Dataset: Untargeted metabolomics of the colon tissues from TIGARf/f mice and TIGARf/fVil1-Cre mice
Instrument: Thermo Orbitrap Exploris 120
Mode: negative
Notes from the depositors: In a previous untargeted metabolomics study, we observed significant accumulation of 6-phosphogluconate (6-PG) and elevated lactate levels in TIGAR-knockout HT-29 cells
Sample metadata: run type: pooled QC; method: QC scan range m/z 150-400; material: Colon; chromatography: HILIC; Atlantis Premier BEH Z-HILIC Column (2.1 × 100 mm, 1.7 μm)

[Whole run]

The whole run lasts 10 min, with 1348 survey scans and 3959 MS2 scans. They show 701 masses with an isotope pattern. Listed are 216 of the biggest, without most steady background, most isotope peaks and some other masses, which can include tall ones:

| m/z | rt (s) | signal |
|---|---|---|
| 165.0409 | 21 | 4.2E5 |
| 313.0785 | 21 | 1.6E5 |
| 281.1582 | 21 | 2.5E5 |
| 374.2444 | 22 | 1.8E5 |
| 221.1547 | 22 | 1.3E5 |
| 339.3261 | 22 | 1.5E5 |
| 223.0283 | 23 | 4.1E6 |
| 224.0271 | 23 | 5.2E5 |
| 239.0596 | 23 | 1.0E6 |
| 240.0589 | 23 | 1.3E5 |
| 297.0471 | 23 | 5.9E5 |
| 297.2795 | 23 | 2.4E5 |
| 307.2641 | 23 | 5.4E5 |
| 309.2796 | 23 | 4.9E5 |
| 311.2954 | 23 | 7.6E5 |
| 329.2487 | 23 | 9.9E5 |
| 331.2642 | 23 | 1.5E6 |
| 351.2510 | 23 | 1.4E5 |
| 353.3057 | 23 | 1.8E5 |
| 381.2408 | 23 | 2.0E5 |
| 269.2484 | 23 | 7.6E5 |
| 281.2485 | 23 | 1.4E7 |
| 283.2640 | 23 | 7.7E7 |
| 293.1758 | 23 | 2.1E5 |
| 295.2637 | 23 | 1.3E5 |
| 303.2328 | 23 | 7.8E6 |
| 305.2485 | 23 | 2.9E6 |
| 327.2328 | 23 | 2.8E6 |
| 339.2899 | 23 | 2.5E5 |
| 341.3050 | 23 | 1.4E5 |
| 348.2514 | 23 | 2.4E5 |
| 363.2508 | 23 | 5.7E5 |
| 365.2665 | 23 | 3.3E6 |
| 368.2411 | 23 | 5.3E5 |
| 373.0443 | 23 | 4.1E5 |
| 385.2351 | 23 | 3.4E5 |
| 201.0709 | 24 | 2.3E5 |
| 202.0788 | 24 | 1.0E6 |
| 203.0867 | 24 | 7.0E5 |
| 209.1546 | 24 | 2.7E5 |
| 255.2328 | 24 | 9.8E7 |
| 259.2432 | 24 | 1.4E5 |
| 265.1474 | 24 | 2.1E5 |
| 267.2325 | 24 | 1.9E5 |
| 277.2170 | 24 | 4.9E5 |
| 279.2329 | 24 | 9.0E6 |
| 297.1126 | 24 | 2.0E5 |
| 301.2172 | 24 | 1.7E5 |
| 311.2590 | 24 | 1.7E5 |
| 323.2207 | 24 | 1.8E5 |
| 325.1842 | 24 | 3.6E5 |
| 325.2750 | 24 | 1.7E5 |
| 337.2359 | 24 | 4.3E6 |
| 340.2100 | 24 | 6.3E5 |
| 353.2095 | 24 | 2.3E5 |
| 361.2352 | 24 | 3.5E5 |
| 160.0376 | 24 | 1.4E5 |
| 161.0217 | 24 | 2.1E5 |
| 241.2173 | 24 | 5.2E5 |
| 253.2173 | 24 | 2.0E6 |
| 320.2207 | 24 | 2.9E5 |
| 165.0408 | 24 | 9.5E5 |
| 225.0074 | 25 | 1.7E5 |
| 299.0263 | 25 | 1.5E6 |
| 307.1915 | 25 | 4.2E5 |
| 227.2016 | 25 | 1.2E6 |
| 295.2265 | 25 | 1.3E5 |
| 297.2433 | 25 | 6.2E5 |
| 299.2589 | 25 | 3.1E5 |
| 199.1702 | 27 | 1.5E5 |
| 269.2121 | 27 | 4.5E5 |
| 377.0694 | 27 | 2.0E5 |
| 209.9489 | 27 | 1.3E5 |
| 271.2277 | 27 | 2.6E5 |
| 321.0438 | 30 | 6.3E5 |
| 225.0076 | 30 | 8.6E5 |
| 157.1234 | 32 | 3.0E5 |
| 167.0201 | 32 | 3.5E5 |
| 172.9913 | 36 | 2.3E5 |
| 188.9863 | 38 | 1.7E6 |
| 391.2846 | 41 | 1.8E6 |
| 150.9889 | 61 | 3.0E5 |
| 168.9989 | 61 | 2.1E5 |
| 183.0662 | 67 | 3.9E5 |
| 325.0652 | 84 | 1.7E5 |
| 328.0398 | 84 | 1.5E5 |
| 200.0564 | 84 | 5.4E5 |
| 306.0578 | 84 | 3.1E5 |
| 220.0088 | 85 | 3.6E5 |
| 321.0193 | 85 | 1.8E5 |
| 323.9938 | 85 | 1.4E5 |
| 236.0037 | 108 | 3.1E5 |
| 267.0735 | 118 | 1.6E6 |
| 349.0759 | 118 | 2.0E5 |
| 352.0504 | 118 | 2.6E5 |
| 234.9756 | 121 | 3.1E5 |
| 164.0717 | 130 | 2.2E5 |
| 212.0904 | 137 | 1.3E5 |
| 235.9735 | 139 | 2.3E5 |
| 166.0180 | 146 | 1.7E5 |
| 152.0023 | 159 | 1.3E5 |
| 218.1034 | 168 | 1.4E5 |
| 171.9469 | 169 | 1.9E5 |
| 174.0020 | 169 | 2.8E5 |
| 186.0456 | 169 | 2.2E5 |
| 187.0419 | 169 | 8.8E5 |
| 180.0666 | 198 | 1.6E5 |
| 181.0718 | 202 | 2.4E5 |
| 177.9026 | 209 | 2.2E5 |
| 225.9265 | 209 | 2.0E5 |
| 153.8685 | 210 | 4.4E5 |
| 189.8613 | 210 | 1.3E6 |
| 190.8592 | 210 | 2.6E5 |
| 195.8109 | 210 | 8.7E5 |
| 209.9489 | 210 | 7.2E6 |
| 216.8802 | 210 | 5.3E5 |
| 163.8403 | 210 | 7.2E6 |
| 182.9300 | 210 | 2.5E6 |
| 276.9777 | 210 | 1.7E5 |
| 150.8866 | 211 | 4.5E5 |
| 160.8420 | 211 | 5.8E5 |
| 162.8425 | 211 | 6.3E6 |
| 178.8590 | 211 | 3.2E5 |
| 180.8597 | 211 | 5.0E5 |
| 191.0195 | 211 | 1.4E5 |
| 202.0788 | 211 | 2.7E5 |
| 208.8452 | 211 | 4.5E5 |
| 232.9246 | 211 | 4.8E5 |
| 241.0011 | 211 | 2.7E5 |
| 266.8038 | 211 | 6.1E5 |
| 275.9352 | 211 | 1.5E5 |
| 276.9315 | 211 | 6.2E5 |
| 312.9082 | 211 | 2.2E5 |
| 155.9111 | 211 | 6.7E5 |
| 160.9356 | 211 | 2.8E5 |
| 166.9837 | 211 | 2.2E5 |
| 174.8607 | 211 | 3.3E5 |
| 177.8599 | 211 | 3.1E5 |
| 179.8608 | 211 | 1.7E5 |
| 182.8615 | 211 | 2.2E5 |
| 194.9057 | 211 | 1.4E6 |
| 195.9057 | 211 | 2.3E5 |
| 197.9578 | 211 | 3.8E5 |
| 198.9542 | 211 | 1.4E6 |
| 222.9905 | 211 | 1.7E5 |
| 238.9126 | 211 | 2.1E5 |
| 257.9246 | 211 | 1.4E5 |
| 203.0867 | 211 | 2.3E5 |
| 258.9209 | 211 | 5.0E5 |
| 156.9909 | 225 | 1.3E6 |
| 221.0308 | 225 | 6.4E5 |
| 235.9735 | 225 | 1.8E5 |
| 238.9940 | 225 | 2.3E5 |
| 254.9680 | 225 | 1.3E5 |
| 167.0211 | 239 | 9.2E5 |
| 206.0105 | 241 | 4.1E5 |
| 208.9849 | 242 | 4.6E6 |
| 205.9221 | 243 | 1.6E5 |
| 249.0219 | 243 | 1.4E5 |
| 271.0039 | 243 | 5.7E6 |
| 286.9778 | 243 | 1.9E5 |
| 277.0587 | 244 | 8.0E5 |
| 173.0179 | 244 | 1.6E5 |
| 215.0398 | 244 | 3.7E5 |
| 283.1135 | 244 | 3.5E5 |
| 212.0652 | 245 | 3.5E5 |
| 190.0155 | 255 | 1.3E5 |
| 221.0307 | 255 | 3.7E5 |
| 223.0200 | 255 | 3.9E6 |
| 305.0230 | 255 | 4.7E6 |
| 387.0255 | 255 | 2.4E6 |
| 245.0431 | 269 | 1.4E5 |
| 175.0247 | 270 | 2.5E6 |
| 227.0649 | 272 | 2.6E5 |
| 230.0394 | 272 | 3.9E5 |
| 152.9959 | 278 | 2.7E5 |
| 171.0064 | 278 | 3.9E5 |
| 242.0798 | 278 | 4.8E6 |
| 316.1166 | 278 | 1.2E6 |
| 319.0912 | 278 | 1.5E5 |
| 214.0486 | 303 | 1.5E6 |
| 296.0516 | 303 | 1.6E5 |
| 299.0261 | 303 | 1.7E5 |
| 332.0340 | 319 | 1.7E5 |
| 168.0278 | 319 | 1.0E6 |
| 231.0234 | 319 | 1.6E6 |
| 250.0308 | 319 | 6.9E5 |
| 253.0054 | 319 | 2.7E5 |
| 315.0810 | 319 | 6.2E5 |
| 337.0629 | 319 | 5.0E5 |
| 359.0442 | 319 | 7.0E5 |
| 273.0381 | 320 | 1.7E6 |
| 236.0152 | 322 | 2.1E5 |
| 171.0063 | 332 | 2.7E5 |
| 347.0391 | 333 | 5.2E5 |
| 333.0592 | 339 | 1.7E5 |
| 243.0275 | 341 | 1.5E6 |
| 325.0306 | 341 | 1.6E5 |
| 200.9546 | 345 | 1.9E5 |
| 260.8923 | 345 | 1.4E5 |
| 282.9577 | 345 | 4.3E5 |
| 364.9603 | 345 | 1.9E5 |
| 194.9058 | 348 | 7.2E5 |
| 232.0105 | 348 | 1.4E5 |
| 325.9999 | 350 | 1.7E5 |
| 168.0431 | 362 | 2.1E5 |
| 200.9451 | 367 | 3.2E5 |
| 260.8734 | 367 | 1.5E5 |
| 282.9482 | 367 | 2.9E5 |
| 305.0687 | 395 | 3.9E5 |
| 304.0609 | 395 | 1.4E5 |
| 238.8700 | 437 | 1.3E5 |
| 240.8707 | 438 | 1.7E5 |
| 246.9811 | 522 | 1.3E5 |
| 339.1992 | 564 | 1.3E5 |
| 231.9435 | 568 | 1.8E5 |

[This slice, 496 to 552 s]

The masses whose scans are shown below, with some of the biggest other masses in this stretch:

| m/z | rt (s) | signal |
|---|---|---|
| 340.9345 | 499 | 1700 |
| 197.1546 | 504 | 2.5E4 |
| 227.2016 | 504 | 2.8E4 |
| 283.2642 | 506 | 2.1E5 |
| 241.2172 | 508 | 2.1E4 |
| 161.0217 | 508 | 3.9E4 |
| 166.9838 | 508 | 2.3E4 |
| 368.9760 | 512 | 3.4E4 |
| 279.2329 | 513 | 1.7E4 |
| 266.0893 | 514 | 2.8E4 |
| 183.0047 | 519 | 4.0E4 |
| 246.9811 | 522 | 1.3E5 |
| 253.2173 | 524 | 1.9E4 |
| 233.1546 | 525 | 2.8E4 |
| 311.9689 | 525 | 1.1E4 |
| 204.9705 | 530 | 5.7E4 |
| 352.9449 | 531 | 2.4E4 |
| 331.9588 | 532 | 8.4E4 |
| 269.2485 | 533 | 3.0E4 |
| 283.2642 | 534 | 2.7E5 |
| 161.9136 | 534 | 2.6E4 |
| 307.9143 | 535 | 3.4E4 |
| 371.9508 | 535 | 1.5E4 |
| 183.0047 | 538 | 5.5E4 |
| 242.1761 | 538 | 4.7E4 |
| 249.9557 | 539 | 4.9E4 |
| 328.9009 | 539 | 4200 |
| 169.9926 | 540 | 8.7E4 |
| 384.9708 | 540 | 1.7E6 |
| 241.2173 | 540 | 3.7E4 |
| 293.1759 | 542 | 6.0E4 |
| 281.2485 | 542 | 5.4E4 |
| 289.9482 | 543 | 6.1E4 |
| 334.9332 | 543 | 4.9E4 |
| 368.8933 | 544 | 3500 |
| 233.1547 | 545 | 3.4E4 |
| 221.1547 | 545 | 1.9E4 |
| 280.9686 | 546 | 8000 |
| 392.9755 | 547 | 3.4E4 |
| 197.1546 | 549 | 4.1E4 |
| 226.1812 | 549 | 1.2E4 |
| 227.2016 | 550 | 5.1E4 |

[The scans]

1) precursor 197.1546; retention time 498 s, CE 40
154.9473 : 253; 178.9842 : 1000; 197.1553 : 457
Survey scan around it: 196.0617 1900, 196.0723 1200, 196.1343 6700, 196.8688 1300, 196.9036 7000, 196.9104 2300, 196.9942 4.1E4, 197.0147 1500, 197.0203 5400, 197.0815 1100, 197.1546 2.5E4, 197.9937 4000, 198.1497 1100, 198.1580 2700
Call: Ion formula probably C12H21O2-. The spectrum may be mixed.

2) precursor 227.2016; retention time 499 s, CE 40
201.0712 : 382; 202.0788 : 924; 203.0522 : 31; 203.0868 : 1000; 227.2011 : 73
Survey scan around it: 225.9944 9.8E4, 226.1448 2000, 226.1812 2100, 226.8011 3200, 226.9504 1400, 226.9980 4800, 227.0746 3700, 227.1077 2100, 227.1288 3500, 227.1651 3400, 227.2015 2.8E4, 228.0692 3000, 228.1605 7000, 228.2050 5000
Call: The ion is C14H27O2-. Much of the strong signal is not assigned to this ion.

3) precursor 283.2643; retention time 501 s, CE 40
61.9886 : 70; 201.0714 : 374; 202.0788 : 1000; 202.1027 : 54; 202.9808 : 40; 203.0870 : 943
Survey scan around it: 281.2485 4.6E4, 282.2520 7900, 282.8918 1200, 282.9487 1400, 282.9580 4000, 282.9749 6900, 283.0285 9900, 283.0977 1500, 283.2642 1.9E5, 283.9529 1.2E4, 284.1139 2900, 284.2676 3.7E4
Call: The ion is C18H35O2-. Much of the strong signal is not assigned to this ion.

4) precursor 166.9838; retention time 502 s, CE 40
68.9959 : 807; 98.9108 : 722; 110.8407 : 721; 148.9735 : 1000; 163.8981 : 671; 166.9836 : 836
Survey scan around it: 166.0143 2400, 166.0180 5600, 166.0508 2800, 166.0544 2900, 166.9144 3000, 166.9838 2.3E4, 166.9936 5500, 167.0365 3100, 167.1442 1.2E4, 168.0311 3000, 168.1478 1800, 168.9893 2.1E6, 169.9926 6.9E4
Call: Likely inorganic or metal-containing ion. (p = 0.65) The spectrum may be mixed.

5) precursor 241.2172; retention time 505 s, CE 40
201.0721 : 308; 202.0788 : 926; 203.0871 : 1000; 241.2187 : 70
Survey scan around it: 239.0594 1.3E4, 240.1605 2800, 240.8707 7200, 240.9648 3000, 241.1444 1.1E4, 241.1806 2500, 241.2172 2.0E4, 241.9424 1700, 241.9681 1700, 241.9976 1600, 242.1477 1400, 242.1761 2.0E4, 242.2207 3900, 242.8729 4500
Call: The ion is C15H29O2-. Much of the strong signal is not assigned to this ion. The spectrum may be mixed.

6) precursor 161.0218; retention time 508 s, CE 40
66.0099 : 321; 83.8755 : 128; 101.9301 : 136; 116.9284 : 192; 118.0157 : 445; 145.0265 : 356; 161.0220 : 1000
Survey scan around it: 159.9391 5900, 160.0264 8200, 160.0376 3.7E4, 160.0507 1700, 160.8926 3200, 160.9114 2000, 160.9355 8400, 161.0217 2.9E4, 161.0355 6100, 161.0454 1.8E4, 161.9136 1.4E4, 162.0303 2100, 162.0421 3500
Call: Ion formula probably C5HN6O-. The spectrum may be mixed.

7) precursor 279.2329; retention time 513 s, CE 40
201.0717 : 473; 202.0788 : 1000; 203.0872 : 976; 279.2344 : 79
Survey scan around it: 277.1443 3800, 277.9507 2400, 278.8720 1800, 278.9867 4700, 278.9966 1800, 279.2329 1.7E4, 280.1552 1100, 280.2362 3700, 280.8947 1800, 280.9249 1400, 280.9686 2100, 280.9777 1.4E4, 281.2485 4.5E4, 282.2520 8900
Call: Ion formula probably C18H31O2-. Much of the strong signal is not assigned to this ion.

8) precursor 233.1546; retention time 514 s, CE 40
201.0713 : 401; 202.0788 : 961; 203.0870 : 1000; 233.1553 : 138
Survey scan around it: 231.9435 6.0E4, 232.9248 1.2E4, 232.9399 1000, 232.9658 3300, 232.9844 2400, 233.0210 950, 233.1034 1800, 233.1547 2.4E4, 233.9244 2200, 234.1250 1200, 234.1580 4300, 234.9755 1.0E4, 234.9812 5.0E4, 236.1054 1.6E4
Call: Ion formula probably C15H21O2-. Much of the strong signal is not assigned to this ion.

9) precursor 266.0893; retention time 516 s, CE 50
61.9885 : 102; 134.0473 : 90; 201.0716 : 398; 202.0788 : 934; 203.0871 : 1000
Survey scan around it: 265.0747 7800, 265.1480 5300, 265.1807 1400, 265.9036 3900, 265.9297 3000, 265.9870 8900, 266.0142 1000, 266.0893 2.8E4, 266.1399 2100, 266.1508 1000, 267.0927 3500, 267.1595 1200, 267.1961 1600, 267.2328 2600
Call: Ion formula probably C10H12N5O4-. Much of the strong signal is not assigned to this ion.

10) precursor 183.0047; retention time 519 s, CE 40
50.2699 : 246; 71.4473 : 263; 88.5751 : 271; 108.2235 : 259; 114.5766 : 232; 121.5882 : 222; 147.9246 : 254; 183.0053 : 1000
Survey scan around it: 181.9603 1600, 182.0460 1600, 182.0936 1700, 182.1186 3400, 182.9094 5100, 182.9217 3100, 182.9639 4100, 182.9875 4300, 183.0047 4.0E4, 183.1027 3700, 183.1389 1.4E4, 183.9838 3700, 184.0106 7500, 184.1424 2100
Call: The ion is C6H3N2O5-. A better scan would help confirm this. Much of the strong signal is not assigned to this ion.

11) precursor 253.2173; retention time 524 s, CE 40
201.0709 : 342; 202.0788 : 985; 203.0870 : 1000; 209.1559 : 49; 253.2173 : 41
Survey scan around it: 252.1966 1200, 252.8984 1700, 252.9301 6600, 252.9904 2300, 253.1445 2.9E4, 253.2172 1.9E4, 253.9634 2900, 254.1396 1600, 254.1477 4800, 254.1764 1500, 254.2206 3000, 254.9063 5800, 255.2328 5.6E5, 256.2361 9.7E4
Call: Likely formula C16H30O2 ([M-H]-, ion C16H29O2-). Much of the strong signal is not assigned to this ion. The spectrum may be mixed.

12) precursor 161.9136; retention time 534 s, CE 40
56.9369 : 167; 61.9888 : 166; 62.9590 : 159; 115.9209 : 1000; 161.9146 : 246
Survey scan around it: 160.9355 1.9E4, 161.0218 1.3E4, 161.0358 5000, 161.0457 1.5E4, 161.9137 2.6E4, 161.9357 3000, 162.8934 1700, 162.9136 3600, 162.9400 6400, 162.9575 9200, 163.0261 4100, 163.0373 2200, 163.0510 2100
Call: Likely inorganic or metal-containing ion. (p = 0.65)

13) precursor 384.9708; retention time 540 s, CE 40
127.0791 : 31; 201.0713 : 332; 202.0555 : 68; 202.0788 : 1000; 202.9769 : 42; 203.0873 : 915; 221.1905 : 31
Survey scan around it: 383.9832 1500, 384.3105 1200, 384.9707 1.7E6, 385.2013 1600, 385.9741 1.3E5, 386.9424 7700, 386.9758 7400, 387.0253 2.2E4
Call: Tentative formulas, best first: C16H11Cl2O5S- 0.24.

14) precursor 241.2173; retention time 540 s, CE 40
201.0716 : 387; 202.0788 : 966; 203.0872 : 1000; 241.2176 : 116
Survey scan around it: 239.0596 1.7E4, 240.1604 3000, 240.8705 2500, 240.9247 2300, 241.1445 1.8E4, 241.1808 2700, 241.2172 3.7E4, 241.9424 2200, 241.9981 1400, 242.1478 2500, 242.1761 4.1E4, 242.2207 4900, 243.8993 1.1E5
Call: The ion is C15H29O2-. Much of the strong signal is not assigned to this ion.

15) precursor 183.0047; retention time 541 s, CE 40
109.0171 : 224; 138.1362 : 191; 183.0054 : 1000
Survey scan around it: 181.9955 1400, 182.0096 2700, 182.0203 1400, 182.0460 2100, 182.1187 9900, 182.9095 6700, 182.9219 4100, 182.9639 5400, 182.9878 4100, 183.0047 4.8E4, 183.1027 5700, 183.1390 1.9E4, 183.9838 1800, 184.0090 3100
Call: Likely formula C6H4N2O5 ([M-H]-, ion C6H3N2O5-). A better scan would help confirm this. (p = 0.90).
Peaks:
- 183.0054 C6H3N2O5- (precursor)
- 109.0171 C5H3NO2-•
Possible structures for C6H4N2O5 [M-H]- (probability):
- 2,4-Dinitrophenol, O=[N+]([O-])c1ccc(O)c([N+](=O)[O-])c1 (0.14)
- 2,6-dinitrophenol, O=[N+]([O-])c1cccc([N+](=O)[O-])c1O (0.06)
- 2,3-Dinitrophenol, O=[N+]([O-])c1cccc(O)c1[N+](=O)[O-] (0.05)
- 2,5-dinitrophenol, O=[N+]([O-])c1ccc([N+](=O)[O-])c(O)c1 (0.04)
- 1,3-dinitro-7-oxabicyclo[4.1.0]hepta-2,4-diene, O=[N+]([O-])C1=CC2([N+](=O)[O-])OC2C=C1 (0.03)
- not listed (0.68)

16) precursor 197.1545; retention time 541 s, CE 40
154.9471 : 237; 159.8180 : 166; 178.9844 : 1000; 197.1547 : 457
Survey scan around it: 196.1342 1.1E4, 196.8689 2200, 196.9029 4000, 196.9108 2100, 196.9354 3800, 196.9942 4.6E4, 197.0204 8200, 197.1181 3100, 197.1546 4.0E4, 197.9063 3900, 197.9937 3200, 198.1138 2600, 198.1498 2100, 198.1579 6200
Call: Ion formula probably C12H21O2-. Much of the strong signal is not assigned to this ion. The spectrum may be mixed.

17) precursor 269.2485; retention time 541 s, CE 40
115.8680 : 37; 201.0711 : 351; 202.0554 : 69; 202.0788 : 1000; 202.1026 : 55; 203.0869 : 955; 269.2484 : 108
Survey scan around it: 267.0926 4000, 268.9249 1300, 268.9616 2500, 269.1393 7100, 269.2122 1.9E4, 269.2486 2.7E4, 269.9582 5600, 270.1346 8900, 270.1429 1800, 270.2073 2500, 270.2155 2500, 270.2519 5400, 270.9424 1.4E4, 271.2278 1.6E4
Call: Ion formula probably C17H33O2-. Much of the strong signal is not assigned to this ion. The spectrum may be mixed.

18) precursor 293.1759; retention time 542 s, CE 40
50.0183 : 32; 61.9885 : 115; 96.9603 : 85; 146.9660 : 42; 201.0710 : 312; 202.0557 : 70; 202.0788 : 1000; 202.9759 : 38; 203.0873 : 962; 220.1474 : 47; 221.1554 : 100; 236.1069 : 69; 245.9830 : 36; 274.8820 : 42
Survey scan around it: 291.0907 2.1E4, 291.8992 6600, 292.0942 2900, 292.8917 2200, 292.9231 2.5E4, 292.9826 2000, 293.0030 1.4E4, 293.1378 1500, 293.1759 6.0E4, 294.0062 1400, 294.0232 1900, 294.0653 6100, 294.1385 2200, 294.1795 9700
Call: Ion formula probably C17H25O4-. Much of the strong signal is not assigned to this ion.

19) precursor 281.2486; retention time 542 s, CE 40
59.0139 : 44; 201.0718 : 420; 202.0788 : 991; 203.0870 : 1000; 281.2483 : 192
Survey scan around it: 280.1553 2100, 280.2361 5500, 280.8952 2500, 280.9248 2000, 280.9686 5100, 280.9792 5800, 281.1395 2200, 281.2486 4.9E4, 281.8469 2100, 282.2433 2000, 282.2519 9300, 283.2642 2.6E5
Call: The ion is C18H33O2-. Much of the strong signal is not assigned to this ion.

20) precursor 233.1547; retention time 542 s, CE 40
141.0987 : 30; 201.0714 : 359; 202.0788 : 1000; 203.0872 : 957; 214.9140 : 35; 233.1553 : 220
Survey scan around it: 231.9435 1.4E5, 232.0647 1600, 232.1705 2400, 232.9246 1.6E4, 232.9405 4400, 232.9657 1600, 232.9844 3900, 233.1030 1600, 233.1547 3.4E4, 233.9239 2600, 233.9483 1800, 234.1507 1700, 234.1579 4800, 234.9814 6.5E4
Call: Ion formula probably C15H21O2-. Much of the strong signal is not assigned to this ion.

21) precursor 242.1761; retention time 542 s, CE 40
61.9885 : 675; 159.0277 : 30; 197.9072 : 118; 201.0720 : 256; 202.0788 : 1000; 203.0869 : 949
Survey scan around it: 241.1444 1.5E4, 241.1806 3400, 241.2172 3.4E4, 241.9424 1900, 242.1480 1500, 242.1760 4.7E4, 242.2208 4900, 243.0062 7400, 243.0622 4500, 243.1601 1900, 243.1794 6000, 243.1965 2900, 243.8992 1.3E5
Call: Ion formula probably C13H24NO3-. Much of the strong signal is not assigned to this ion.

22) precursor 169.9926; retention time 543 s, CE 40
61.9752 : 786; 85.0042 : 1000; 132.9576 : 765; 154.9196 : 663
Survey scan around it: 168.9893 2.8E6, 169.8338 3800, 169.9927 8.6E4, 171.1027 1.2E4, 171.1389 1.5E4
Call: Likely inorganic or metal-containing ion. (p = 0.65)

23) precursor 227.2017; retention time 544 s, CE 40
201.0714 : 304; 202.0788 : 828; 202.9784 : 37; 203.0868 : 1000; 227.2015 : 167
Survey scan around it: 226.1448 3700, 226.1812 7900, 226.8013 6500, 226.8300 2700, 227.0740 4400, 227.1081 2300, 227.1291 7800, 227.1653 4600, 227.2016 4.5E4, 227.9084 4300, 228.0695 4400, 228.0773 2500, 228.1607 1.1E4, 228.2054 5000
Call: The ion is C14H27O2-. Much of the strong signal is not assigned to this ion.

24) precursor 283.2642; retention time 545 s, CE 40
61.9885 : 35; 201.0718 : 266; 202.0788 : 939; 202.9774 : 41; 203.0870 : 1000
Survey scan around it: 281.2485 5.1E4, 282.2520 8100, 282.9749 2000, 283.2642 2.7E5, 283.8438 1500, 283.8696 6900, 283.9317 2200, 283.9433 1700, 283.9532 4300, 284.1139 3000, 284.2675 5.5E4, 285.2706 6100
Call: The ion is C18H35O2-. Much of the strong signal is not assigned to this ion.

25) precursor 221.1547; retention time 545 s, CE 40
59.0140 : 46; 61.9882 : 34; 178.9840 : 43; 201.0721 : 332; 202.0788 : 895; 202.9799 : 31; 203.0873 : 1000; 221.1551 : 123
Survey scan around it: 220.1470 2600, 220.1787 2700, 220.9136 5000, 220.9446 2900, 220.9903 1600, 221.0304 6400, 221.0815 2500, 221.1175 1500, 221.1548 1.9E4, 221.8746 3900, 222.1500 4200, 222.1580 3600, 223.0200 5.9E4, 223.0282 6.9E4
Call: Ion formula probably C14H21O2-. Much of the strong signal is not assigned to this ion. The spectrum may be mixed.

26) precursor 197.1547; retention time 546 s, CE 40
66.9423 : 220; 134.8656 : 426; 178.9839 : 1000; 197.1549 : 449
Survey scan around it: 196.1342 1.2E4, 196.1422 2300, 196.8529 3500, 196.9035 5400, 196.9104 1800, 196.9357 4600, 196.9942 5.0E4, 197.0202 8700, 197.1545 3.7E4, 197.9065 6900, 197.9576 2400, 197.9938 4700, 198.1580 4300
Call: Ion formula probably C12H21O2-. Much of the strong signal is not assigned to this ion. The spectrum may be mixed.

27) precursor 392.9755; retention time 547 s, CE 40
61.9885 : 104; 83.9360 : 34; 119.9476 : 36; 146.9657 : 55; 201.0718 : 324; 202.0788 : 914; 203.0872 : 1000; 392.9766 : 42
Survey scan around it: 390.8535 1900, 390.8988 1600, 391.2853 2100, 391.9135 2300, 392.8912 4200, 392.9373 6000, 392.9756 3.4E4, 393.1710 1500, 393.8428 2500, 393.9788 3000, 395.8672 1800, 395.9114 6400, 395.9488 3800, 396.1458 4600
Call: Tentative formulas, best first: C18H11Cl2O4S- 0.16.

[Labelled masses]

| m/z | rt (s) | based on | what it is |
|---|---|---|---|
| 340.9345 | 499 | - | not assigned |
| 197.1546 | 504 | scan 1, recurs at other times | tentatively C12H21O2- (the spectrum may be mixed) (perhaps background, or a peak's tail) |
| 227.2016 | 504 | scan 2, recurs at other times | probably C14H27O2- (the spectrum may be mixed) (perhaps background, or a peak's tail) |
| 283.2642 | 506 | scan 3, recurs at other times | probably C18H35O2- (the spectrum may be mixed) (perhaps background, or a peak's tail) |
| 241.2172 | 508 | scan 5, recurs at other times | probably C15H29O2- (the spectrum may be mixed) (perhaps background, or a peak's tail) |
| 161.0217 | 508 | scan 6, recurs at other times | tentatively C5HN6O- (the spectrum may be mixed) (perhaps background, or a peak's tail) |
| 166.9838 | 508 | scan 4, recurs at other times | probably an inorganic or metal-containing ion (perhaps background, or a peak's tail) |
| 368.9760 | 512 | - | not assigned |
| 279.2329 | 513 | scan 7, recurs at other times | tentatively C18H31O2- (the spectrum may be mixed) (perhaps background, or a peak's tail) |
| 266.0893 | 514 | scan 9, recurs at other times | tentatively C10H12N5O4- (the spectrum may be mixed) (perhaps background, or a peak's tail) |
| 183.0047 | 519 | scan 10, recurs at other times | probably C6H3N2O5- (the spectrum may be mixed) (perhaps background, or a peak's tail) |
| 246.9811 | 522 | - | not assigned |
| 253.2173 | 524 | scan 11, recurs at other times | probably C16H30O2 [M-H]- (the spectrum may be mixed) (perhaps background, or a peak's tail) |
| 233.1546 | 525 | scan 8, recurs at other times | tentatively C15H21O2- (the spectrum may be mixed) (perhaps background, or a peak's tail) |
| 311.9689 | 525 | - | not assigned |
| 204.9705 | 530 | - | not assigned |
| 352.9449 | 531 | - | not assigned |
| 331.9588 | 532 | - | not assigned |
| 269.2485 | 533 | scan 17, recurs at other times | tentatively C17H33O2- (the spectrum may be mixed) (perhaps background, or a peak's tail) |
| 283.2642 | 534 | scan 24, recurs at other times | probably C18H35O2- (the spectrum may be mixed) (perhaps background, or a peak's tail) |
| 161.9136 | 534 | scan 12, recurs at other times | probably an inorganic or metal-containing ion (perhaps background, or a peak's tail) |
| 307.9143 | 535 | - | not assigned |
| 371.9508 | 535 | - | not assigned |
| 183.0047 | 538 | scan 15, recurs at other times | probably C6H4N2O5 [M-H]- (perhaps background, or a peak's tail) |
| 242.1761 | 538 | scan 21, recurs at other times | tentatively C13H24NO3- (the spectrum may be mixed) (perhaps background, or a peak's tail) |
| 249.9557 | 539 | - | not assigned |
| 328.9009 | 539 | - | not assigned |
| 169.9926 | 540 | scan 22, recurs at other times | probably an inorganic or metal-containing ion (perhaps background, or a peak's tail) |
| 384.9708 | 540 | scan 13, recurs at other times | not assigned (perhaps background, or a peak's tail) |
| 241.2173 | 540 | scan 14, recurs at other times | probably C15H29O2- (the spectrum may be mixed) (perhaps background, or a peak's tail) |
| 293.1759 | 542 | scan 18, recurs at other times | tentatively C17H25O4- (the spectrum may be mixed) (perhaps background, or a peak's tail) |
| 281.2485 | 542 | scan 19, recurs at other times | probably C18H33O2- (the spectrum may be mixed) (perhaps background, or a peak's tail) |
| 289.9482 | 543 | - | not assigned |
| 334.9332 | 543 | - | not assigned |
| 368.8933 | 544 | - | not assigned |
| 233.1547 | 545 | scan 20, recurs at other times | tentatively C15H21O2- (the spectrum may be mixed) (perhaps background, or a peak's tail) |
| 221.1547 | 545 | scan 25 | tentatively C14H21O2- (the spectrum may be mixed) |
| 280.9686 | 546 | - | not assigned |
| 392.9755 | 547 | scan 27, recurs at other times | not assigned (perhaps background, or a peak's tail) |
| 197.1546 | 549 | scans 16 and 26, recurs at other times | tentatively C12H21O2- (the spectrum may be mixed) (perhaps background, or a peak's tail) |
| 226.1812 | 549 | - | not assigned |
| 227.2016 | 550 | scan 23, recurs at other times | probably C14H27O2- (the spectrum may be mixed) (perhaps background, or a peak's tail) |